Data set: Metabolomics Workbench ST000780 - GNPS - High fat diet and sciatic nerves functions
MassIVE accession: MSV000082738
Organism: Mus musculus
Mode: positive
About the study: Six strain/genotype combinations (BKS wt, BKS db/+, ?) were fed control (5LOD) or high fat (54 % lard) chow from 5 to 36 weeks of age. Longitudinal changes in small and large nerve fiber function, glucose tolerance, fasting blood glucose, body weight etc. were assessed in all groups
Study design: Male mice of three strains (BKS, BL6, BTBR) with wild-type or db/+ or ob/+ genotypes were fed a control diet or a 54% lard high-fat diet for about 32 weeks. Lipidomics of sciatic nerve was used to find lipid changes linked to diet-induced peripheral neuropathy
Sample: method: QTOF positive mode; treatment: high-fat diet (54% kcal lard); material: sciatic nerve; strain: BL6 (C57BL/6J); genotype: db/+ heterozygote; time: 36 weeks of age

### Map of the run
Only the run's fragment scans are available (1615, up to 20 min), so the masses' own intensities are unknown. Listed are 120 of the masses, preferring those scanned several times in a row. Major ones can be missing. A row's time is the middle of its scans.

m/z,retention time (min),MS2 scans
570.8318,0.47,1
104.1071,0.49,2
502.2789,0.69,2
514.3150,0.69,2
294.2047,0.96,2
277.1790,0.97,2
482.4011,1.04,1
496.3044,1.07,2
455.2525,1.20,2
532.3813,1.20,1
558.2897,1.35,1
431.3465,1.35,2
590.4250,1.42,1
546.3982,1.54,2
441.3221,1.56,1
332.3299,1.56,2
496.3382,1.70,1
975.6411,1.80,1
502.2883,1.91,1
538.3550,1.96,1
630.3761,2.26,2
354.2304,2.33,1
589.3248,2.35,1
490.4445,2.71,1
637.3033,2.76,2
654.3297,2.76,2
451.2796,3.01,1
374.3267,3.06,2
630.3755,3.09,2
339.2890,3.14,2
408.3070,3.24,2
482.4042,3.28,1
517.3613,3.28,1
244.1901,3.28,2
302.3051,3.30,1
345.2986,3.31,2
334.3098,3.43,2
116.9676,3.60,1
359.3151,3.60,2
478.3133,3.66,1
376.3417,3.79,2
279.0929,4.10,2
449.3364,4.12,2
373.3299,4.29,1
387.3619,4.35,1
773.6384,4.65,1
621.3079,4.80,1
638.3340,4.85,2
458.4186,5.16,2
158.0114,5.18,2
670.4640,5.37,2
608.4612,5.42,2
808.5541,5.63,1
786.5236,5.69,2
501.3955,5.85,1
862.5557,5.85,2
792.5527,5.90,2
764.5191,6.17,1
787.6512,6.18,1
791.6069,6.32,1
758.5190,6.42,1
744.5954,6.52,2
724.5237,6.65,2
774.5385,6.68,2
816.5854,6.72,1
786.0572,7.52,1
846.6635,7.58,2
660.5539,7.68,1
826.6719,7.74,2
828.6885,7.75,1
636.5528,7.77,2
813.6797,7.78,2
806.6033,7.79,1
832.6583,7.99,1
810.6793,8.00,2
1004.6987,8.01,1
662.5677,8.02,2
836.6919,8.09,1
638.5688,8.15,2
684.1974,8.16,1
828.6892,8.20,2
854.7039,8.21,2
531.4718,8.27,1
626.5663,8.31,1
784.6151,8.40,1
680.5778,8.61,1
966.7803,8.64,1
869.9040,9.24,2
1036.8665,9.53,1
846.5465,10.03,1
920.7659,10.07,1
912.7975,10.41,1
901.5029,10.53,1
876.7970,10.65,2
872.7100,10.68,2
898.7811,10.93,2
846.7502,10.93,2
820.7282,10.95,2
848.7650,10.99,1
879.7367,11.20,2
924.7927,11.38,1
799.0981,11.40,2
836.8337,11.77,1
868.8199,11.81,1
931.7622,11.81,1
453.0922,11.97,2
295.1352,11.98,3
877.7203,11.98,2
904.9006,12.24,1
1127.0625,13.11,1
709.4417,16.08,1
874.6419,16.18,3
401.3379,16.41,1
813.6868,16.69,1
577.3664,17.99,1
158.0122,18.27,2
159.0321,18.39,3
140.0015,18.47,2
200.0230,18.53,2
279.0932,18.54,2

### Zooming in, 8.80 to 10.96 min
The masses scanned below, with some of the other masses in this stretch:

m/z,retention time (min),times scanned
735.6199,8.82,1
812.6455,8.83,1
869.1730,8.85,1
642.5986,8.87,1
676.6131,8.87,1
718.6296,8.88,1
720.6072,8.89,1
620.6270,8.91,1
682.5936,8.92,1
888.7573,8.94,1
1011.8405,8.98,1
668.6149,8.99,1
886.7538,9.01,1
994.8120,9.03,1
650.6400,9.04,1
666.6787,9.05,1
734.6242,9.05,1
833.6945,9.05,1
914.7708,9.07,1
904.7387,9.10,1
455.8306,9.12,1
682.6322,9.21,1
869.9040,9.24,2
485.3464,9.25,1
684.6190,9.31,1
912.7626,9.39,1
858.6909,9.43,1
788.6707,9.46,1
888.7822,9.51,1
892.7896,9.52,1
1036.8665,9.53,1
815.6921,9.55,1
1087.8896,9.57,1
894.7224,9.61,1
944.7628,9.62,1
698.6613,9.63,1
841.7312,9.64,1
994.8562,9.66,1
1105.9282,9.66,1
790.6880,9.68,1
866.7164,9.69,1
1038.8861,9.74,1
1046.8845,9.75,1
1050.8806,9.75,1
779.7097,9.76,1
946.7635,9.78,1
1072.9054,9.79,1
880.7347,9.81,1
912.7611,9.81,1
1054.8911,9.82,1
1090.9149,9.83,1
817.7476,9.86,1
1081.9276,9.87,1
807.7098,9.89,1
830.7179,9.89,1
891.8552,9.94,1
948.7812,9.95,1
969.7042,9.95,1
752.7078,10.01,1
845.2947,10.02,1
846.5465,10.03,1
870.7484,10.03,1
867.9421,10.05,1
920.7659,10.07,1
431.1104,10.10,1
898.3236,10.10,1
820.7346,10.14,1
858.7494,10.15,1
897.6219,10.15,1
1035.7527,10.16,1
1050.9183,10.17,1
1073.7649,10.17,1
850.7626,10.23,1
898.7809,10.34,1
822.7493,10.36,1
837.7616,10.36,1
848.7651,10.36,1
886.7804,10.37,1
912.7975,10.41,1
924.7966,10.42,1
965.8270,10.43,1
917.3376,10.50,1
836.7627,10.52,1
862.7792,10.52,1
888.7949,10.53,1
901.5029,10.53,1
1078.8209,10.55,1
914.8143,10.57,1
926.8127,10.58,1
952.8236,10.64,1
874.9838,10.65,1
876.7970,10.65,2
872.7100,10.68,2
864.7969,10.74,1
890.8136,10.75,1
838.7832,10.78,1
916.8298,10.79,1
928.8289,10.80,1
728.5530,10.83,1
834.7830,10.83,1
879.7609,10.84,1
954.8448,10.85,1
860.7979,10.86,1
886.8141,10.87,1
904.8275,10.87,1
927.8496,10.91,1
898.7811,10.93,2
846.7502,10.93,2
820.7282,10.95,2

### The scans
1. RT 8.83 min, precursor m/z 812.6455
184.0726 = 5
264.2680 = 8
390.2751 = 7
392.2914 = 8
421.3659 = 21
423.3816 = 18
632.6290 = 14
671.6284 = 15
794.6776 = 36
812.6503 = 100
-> The ion is C47H91NO7P+. Class: Glycerophospholipids.
Peak assignments:
  184.0726: C5H15NO4P+
  264.2680: C18H34N+
  390.2751: C20H41NO4P+
  392.2914: C20H43NO4P+
  421.3659: C27H49O3+
  423.3816: C27H51O3+
  812.6503: C47H91NO7P+ precursor

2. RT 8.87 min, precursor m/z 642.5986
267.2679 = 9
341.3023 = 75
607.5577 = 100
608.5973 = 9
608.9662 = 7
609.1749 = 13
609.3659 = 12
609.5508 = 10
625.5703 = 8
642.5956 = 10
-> Tentative composition C39H80NO5+. Another ion of the same compound would help confirm this.

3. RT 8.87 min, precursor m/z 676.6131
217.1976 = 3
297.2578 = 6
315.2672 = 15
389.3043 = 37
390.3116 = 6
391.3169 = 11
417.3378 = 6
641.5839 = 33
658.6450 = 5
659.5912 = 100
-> Tentative composition C43H80NO4+. What was isolated is the M+2 isotope of that ion.

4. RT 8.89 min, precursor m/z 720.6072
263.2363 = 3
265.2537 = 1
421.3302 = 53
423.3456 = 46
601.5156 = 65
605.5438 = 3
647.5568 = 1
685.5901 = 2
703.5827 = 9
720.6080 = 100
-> Precursor loses NH3 to 703.5827. Candidate ion formulas, none certain: C44H82NO6+, score 0.74. If right, neutral C44H78O6, [M+NH4]+. Assuming C44H82NO6+: fragments: 703.5827 C44H79O6+, 601.5156 C39H69O4+, 423.3456 C26H47O4+, 421.3302 C26H45O4+, 263.2363 C18H31O+. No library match.

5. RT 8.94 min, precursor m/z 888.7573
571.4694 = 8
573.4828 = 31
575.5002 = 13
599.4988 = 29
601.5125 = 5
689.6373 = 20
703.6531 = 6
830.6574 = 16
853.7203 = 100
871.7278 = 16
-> The ion is C55H102NO7+.

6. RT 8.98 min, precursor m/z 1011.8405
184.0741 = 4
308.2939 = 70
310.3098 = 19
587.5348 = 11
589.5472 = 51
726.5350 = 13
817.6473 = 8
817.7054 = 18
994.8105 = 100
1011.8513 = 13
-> Ion C59H116N2O8P+, likely [M+NH4]+ of C59H112NO8P; structure open.
Ranked candidates for C59H112NO8P [M+NH4]+:
  CCCCCC=CCC=CCCCCCCCC(=O)OC(COCCCCCCCCCCCCCCCCCC)COP(=O)(O)OCCNC(=O)CCCCCCCC=CCCCCCCCC: 0.27
  not listed: 0.73
Peak assignments:
  308.2939: C20H38NO+
  310.3098: C20H40NO+
  726.5350: C40H75N2O7P+•
  817.6473: C45H90N2O8P+
  1011.8513: C59H116N2O8P+ precursor

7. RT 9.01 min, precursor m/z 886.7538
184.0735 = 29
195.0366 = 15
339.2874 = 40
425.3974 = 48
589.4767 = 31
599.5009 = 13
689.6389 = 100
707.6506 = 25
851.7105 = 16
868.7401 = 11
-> Tentative composition C52H102NO9+. What was isolated is the M+2 isotope of that ion.

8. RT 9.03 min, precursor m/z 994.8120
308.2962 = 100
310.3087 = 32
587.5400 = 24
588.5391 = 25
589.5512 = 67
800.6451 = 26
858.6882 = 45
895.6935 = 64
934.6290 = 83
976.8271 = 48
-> Comes out with scan 6, and the two masses fit one molecule, C59H112NO8P, as [M+NH4]+ there and [M+H]+ here. So this ion is probably C59H113NO8P+.

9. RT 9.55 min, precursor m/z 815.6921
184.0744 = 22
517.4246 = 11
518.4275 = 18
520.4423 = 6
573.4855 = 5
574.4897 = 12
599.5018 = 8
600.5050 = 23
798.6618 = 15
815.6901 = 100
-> Lipid: SM 42:1;O2 (C47H95N2O6P, [M+H]+).
Peak assignments:
  184.0744: C5H15NO4P+

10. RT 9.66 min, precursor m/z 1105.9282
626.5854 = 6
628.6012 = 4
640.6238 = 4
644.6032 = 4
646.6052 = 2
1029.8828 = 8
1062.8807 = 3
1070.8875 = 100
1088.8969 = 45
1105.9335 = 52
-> Tentative composition C66H125N2O10+. Another ion of the same compound would help confirm this.

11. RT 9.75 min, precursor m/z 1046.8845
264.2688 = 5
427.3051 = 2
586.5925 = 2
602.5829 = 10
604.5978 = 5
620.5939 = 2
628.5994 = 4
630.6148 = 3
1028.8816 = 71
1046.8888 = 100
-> Tentative composition C64H120NO9+. Another ion of the same compound would help confirm this.
Peak assignments:
  264.2688: C18H34N+
  630.6148: C42H80NO2+
  1028.8816: C64H118NO8+
  1046.8888: C64H120NO9+ precursor

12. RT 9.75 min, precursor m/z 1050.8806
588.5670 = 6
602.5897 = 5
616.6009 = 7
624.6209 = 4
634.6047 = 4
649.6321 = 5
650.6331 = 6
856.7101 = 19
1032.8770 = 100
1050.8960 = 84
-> [M+H]+ of C63H119NO10; a weak lead is CCCCCCCCC=CCCCCCC(=O)OC1C(OCC(NC(=O)C(O)CCCCCCCCCCCCCCCCCCCCCC)C(O)C=CCCCCCCCCCCCC)OC(CO)C(O)C1O or something close to it.
Ranked candidates for C63H119NO10 [M+H]+:
  CCCCCCCCC=CCCCCCC(=O)OC1C(OCC(NC(=O)C(O)CCCCCCCCCCCCCCCCCCCCCC)C(O)C=CCCCCCCCCCCCC)OC(CO)C(O)C1O: 0.43
  CCCCCCCCCC=CCCCCCC(=O)OC1C(OCC(NC(=O)C(O)CCCCCCCCCCCCCCCCCCCC)C(O)C=CCCCCCCCCCCCCC)OC(CO)C(O)C1O: 0.05
  not listed: 0.52
Peak assignments:
  602.5897: C40H76NO2+
  616.6009: C41H78NO2+
  1032.8770: C63H118NO9+
  1050.8960: C63H120NO10+ precursor

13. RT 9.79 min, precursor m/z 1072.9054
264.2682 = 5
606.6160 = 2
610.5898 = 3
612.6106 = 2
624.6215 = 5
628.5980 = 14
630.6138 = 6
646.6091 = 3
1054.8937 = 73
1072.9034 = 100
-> The ion is C66H122NO9+.

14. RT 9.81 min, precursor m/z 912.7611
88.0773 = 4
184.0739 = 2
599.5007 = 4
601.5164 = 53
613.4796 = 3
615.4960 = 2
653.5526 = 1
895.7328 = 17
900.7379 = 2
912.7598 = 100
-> Tentative composition C57H102NO7+.
Peak assignments:
  599.5007: C39H67O4+
  601.5164: C39H69O4+
  613.4796: C39H65O5+
  615.4960: C39H67O5+
  895.7328: C57H99O7+
  912.7598: C57H102NO7+ precursor

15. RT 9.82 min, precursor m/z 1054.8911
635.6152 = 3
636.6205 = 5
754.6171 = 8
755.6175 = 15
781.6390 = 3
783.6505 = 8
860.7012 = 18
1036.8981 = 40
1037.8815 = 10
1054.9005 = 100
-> Tentative composition C66H120NO8+. Another ion of the same compound would help confirm this.
Peak assignments:
  635.6152: C45H79O+
  636.6205: C45H80O+•
  754.6171: C44H84NO8+
  755.6175: C48H83O6+
  781.6390: C50H85O6+
  783.6505: C50H87O6+
  860.7012: C52H94NO8+
  1036.8981: C66H118NO7+
  1037.8815: C66H117O8+
  1054.9005: C66H120NO8+ precursor

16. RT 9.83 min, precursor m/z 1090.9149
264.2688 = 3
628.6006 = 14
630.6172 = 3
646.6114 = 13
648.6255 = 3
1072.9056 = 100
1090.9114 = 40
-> [M+H]+ of C66H123NO10; a weak lead is CCCCCCC=CCCCCCCCCCC(=O)OC1C(OCC(NC(=O)C(O)CCCCCCCCCCCCCCC=CCCCCCCCC)C(O)C=CCCCCCCCCCCC)OC(CO)C(O)C1O or something close to it. Class: Sphingolipids.
Peak assignments:
  646.6114: C42H80NO3+
  1072.9056: C66H122NO9+
  1090.9114: C66H124NO10+ precursor

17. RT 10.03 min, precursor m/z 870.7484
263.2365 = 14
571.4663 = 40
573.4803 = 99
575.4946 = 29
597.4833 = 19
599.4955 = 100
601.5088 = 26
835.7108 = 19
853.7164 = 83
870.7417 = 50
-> The ion is C55H100NO6+.

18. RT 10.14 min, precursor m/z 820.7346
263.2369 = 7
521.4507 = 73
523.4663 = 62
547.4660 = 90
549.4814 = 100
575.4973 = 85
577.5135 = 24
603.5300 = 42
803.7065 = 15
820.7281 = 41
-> The ion is C51H98NO6+. A better scan would help confirm this. Some main peaks are unassigned, so the spectrum may be mixed.

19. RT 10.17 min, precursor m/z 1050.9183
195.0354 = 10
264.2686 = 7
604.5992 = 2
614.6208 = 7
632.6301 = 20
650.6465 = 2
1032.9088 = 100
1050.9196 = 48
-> Ion C64H124NO9+, likely [M+H]+ of C64H123NO9; structure open.

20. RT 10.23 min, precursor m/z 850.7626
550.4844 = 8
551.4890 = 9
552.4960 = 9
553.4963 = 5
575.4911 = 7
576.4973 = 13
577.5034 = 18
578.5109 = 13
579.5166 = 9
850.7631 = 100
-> No confident formula. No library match. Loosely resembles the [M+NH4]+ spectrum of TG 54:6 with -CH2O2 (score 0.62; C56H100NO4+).

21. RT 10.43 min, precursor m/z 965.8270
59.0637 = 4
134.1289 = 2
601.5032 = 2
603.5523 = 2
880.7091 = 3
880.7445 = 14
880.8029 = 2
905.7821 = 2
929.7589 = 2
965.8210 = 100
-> The ion is C61H109N2O6+. Another ion of the same compound would help confirm this.
Peak assignments:
  601.5032: C38H67NO4+•
  880.7445: C56H98NO6+
  880.8029: C57H104N2O4+•
  905.7821: C59H103NO5+•
  965.8210: C61H109N2O6+ precursor

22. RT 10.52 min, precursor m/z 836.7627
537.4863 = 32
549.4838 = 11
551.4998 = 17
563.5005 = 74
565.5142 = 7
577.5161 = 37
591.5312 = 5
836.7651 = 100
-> Level 3: TG 49:1 | C52H98O6 | [M+NH4]+.
Peak assignments:
  537.4863: C34H65O4+
  551.4998: C35H67O4+
  563.5005: C36H67O4+
  577.5161: C37H69O4+
  591.5312: C38H71O4+
  836.7651: C52H102NO6+ precursor

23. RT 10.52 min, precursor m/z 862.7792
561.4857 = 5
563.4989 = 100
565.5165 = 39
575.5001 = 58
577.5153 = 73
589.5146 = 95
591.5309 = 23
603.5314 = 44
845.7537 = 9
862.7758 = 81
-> Level 3: TG 51:2 | C54H100O6 | [M+NH4]+.
Peak assignments:
  561.4857: C36H65O4+
  565.5165: C36H69O4+
  575.5001: C37H67O4+
  577.5153: C37H69O4+
  591.5309: C38H71O4+
  603.5314: C39H71O4+
  845.7537: C54H101O6+

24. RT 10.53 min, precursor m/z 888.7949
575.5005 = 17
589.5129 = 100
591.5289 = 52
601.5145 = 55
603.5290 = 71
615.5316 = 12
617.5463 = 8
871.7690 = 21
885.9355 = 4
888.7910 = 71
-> Tentative composition C56H104NO6+. What was isolated is the M+2 isotope of that ion.

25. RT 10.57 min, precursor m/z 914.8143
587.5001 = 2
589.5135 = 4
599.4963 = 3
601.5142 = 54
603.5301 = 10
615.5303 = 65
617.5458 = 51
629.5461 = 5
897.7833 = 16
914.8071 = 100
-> Formula only (level 4): ion C58H108NO6+; adduct uncertain.

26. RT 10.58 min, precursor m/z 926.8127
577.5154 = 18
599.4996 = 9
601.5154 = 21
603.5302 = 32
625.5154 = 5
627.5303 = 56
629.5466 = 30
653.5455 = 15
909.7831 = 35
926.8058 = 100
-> Formula only (level 4): ion C59H108NO6+; adduct uncertain.
Peak assignments:
  577.5154: C37H69O4+
  599.4996: C39H67O4+
  601.5154: C39H69O4+
  625.5154: C41H69O4+
  629.5466: C41H73O4+

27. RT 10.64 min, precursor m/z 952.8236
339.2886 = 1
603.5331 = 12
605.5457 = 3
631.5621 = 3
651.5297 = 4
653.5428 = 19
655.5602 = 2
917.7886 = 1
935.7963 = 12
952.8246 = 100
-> The ion is best explained as C61H110NO6+.
Peak assignments:
  339.2886: C21H39O3+
  603.5331: C39H71O4+
  631.5621: C41H75O4+
  653.5428: C42H71NO4+•
  952.8246: C61H110NO6+ precursor

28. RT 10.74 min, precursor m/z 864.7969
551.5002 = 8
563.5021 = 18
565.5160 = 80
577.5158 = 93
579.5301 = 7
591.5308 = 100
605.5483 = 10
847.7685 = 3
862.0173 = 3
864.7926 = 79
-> [M+NH4]+ of TG 51:1, C54H102O6 (rule-based lipid annotation).
Peak assignments:
  551.5002: C35H67O4+
  563.5021: C36H67O4+
  565.5160: C36H69O4+
  577.5158: C37H69O4+
  591.5308: C38H71O4+
  605.5483: C39H73O4+
  864.7926: C54H106NO6+ precursor

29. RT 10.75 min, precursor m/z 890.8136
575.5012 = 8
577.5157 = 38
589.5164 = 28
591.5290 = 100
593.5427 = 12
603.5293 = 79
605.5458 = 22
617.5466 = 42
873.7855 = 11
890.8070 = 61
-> Level 3: TG 53:2 | C56H104O6 | [M+NH4]+.
Peak assignments:
  575.5012: C37H67O4+
  577.5157: C37H69O4+
  589.5164: C38H69O4+
  617.5466: C40H73O4+
  873.7855: C56H105O6+

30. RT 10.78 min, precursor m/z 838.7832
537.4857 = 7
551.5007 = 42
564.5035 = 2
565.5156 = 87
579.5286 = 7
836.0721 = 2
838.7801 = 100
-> triacylglycerol; TG 49:0; C52H100O6; [M+NH4]+.
Peak assignments:
  537.4857: C34H65O4+
  551.5007: C35H67O4+
  565.5156: C36H69O4+
  838.7801: C52H104NO6+ precursor

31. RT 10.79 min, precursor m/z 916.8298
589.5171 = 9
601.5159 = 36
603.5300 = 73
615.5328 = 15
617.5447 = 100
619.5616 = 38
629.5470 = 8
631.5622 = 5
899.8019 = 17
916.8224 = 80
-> Lipid: TG 55:3 (C58H106O6, [M+NH4]+).
Peak assignments:
  589.5171: C38H69O4+
  601.5159: C39H69O4+
  615.5328: C40H71O4+
  629.5470: C41H73O4+
  631.5622: C41H75O4+
  899.8019: C58H107O6+

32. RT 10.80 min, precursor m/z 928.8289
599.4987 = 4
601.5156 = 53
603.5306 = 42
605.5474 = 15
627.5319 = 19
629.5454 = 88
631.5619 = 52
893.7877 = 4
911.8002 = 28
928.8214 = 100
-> [M+NH4]+ of TG 56:4, C59H106O6 (rule-based lipid annotation).
Peak assignments:
  601.5156: C39H69O4+
  605.5474: C39H73O4+
  627.5319: C41H71O4+
  631.5619: C41H75O4+
  911.8002: C59H107O6+

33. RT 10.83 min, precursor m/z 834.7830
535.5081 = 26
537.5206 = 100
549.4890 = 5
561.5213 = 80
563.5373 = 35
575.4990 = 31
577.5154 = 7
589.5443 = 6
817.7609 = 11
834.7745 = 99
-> Lipid TG O-50:2 (C53H100O5, [M+NH4]+), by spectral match. Only the total of carbons and double bonds is known. Compound class: ether triacylglycerol.
Peak assignments:
  535.5081: C35H67O3+
  537.5206: C35H69O3+
  561.5213: C37H69O3+

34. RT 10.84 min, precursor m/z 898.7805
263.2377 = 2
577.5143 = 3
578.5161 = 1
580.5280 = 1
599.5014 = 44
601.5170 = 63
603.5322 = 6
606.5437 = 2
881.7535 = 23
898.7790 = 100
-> triacylglycerol; TG 54:5; C57H100O6; [M+NH4]+.
Peak assignments:
  599.5014: C39H67O4+
  601.5170: C39H69O4+
  603.5322: C39H71O4+
  881.7535: C57H101O6+
  898.7790: C57H104NO6+ precursor

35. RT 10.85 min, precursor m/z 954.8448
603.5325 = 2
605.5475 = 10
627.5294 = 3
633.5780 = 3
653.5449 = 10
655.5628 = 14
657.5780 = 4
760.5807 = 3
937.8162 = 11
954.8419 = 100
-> [M+NH4]+ of TG 58:5, C61H108O6 (rule-based lipid annotation).
Peak assignments:
  603.5325: C39H71O4+
  605.5475: C39H73O4+
  633.5780: C41H77O4+
  655.5628: C43H75O4+
  657.5780: C43H77O4+
  937.8162: C61H109O6+
  954.8419: C61H112NO6+ precursor

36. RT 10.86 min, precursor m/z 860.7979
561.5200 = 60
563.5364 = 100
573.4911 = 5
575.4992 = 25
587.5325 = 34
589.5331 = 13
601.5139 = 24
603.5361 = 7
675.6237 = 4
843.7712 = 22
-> The ion is C55H106NO5+. A better scan would help confirm this.

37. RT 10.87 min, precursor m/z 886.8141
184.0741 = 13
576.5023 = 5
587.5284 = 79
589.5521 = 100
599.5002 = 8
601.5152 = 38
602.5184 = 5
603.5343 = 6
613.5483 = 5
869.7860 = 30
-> The ion is C57H108NO5+. Class: Glycerolipids.
Peak assignments:
  576.5023: C36H66NO4+
  587.5284: C38H69NO3+•
  589.5521: C39H73O3+
  601.5152: C39H69O4+
  603.5343: C39H71O4+

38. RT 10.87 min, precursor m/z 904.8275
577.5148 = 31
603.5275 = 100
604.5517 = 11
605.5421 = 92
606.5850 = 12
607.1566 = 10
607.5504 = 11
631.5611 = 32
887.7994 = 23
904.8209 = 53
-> Level 4: C57H110NO6+.
Peak assignments:
  604.5517: C35H74NO6+
  605.5421: C38H71NO4+•
  606.5850: C39H76NO3+

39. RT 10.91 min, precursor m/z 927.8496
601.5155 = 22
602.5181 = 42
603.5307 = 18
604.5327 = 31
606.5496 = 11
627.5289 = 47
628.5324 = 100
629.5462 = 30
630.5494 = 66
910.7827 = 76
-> Tentative composition C59H111N2O5+. Another ion of the same compound would help confirm this.
Peak assignments:
  601.5155: C39H69O4+
  602.5181: C38H68NO4+
  603.5307: C39H71O4+
  604.5327: C38H70NO4+
  606.5496: C38H72NO4+
  628.5324: C40H70NO4+
  629.5462: C41H73O4+
  630.5494: C40H72NO4+

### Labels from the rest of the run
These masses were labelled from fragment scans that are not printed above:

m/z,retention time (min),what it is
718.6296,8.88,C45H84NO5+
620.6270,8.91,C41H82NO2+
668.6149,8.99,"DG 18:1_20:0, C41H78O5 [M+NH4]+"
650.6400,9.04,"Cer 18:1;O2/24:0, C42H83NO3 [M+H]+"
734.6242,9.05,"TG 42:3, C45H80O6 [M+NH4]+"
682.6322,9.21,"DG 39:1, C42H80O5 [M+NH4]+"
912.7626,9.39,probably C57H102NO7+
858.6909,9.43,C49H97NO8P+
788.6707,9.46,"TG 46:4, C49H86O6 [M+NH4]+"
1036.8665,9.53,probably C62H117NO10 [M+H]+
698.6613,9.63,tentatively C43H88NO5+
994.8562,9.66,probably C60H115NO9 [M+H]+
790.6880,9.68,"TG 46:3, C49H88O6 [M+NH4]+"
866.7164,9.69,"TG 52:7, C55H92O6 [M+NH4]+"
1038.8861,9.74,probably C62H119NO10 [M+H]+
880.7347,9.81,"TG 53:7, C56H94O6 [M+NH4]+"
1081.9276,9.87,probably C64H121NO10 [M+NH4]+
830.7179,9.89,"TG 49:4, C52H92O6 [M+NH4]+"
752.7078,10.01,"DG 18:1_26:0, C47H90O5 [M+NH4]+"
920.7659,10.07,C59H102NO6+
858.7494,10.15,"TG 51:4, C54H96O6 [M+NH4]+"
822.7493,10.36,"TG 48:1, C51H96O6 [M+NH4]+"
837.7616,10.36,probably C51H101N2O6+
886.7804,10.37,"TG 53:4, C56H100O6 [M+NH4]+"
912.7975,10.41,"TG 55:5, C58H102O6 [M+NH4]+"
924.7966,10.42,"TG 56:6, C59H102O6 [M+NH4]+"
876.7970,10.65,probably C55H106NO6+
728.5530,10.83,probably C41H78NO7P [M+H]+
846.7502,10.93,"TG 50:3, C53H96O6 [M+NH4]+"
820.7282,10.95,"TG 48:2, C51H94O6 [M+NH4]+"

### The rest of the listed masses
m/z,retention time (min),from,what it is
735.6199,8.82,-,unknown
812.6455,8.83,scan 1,C47H91NO7P+
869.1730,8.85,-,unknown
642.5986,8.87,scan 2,tentatively C39H80NO5+
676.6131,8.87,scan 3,perhaps an isotope peak of C43H80NO4+
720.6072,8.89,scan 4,unknown
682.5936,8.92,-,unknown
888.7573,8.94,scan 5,probably C55H102NO7+
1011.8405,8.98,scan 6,probably C59H112NO8P [M+NH4]+
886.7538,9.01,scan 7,perhaps an isotope peak of C52H102NO9+
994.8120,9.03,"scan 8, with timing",probably [M+H]+ of the molecule that gives 1011.8405 (C59H112NO8P)
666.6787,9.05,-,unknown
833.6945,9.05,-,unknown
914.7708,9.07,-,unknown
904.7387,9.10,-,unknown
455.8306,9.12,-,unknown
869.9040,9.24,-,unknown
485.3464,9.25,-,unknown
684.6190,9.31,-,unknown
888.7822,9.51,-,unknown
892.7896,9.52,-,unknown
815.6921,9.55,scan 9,"SM 42:1;O2, C47H95N2O6P [M+H]+"
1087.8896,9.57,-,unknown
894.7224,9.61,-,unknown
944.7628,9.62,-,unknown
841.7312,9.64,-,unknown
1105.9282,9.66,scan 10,tentatively C66H125N2O10+
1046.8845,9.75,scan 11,tentatively C64H120NO9+
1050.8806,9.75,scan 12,"tentatively CCCCCCCCC=CCCCCCC(=O)OC1C(OCC(NC(=O)C(O)CCCCCCCCCCCCCCCCCCCCCC)C(O)C=CCCCCCCCCCCCC)OC(CO)C(O)C1O or an isomer, C63H119NO10 [M+H]+"
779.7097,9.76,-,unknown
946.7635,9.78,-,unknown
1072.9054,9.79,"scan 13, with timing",probably [M+H-H2O]+ of the molecule that gives 1090.9149 (C66H123NO10)
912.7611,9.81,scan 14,tentatively C57H102NO7+
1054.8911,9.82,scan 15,tentatively C66H120NO8+
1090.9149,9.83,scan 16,"tentatively CCCCCCC=CCCCCCCCCCC(=O)OC1C(OCC(NC(=O)C(O)CCCCCCCCCCCCCCC=CCCCCCCCC)C(O)C=CCCCCCCCCCCC)OC(CO)C(O)C1O or an isomer, C66H123NO10 [M+H]+"
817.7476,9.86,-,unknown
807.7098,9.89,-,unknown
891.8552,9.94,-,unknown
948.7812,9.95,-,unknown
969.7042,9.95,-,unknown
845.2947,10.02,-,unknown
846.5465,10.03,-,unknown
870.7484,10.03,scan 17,probably C55H100NO6+
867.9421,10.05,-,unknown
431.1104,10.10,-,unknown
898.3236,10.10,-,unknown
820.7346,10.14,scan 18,probably C51H98NO6+ (the spectrum may be mixed)
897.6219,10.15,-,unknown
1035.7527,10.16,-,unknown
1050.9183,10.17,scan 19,probably C64H123NO9 [M+H]+
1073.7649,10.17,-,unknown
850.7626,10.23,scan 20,unknown
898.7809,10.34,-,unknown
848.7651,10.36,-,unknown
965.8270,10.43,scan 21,probably C61H109N2O6+
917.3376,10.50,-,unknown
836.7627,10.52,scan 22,"TG 49:1, C52H98O6 [M+NH4]+"
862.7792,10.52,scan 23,"TG 51:2, C54H100O6 [M+NH4]+"
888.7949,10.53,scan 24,perhaps an isotope peak of C56H104NO6+
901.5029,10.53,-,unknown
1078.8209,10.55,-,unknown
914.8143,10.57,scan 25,C58H108NO6+
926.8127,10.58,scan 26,C59H108NO6+
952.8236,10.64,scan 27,C61H110NO6+
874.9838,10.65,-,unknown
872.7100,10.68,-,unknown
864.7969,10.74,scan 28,"TG 51:1, C54H102O6 [M+NH4]+"
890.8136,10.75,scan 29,"TG 53:2, C56H104O6 [M+NH4]+"
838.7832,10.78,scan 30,"TG 49:0, C52H100O6 [M+NH4]+"
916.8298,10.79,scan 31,"TG 55:3, C58H106O6 [M+NH4]+"
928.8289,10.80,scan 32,"TG 56:4, C59H106O6 [M+NH4]+"
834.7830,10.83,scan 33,"putatively TG O-50:2, C53H100O5 [M+NH4]+"
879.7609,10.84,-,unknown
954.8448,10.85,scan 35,"TG 58:5, C61H108O6 [M+NH4]+"
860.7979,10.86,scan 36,probably C55H106NO5+
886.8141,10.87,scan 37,C57H108NO5+
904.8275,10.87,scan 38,C57H110NO6+
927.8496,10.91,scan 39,tentatively C59H111N2O5+
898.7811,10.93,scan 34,"TG 54:5, C57H100O6 [M+NH4]+"

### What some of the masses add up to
- At 8.98 min, 2 masses probably come from one molecule, C59H112NO8P: 1011.8405 [M+NH4]+ and 994.8120 [M+H]+.
- At 9.83 min, 2 masses probably come from one molecule, tentatively CCCCCCC=CCCCCCCCCCC(=O)OC1C(OCC(NC(=O)C(O)CCCCCCCCCCCCCCC=CCCCCCCCC)C(O)C=CCCCCCCCCCCC)OC(CO)C(O)C1O or an isomer (C66H123NO10): 1090.9149 [M+H]+ and 1072.9054 [M+H-H2O]+.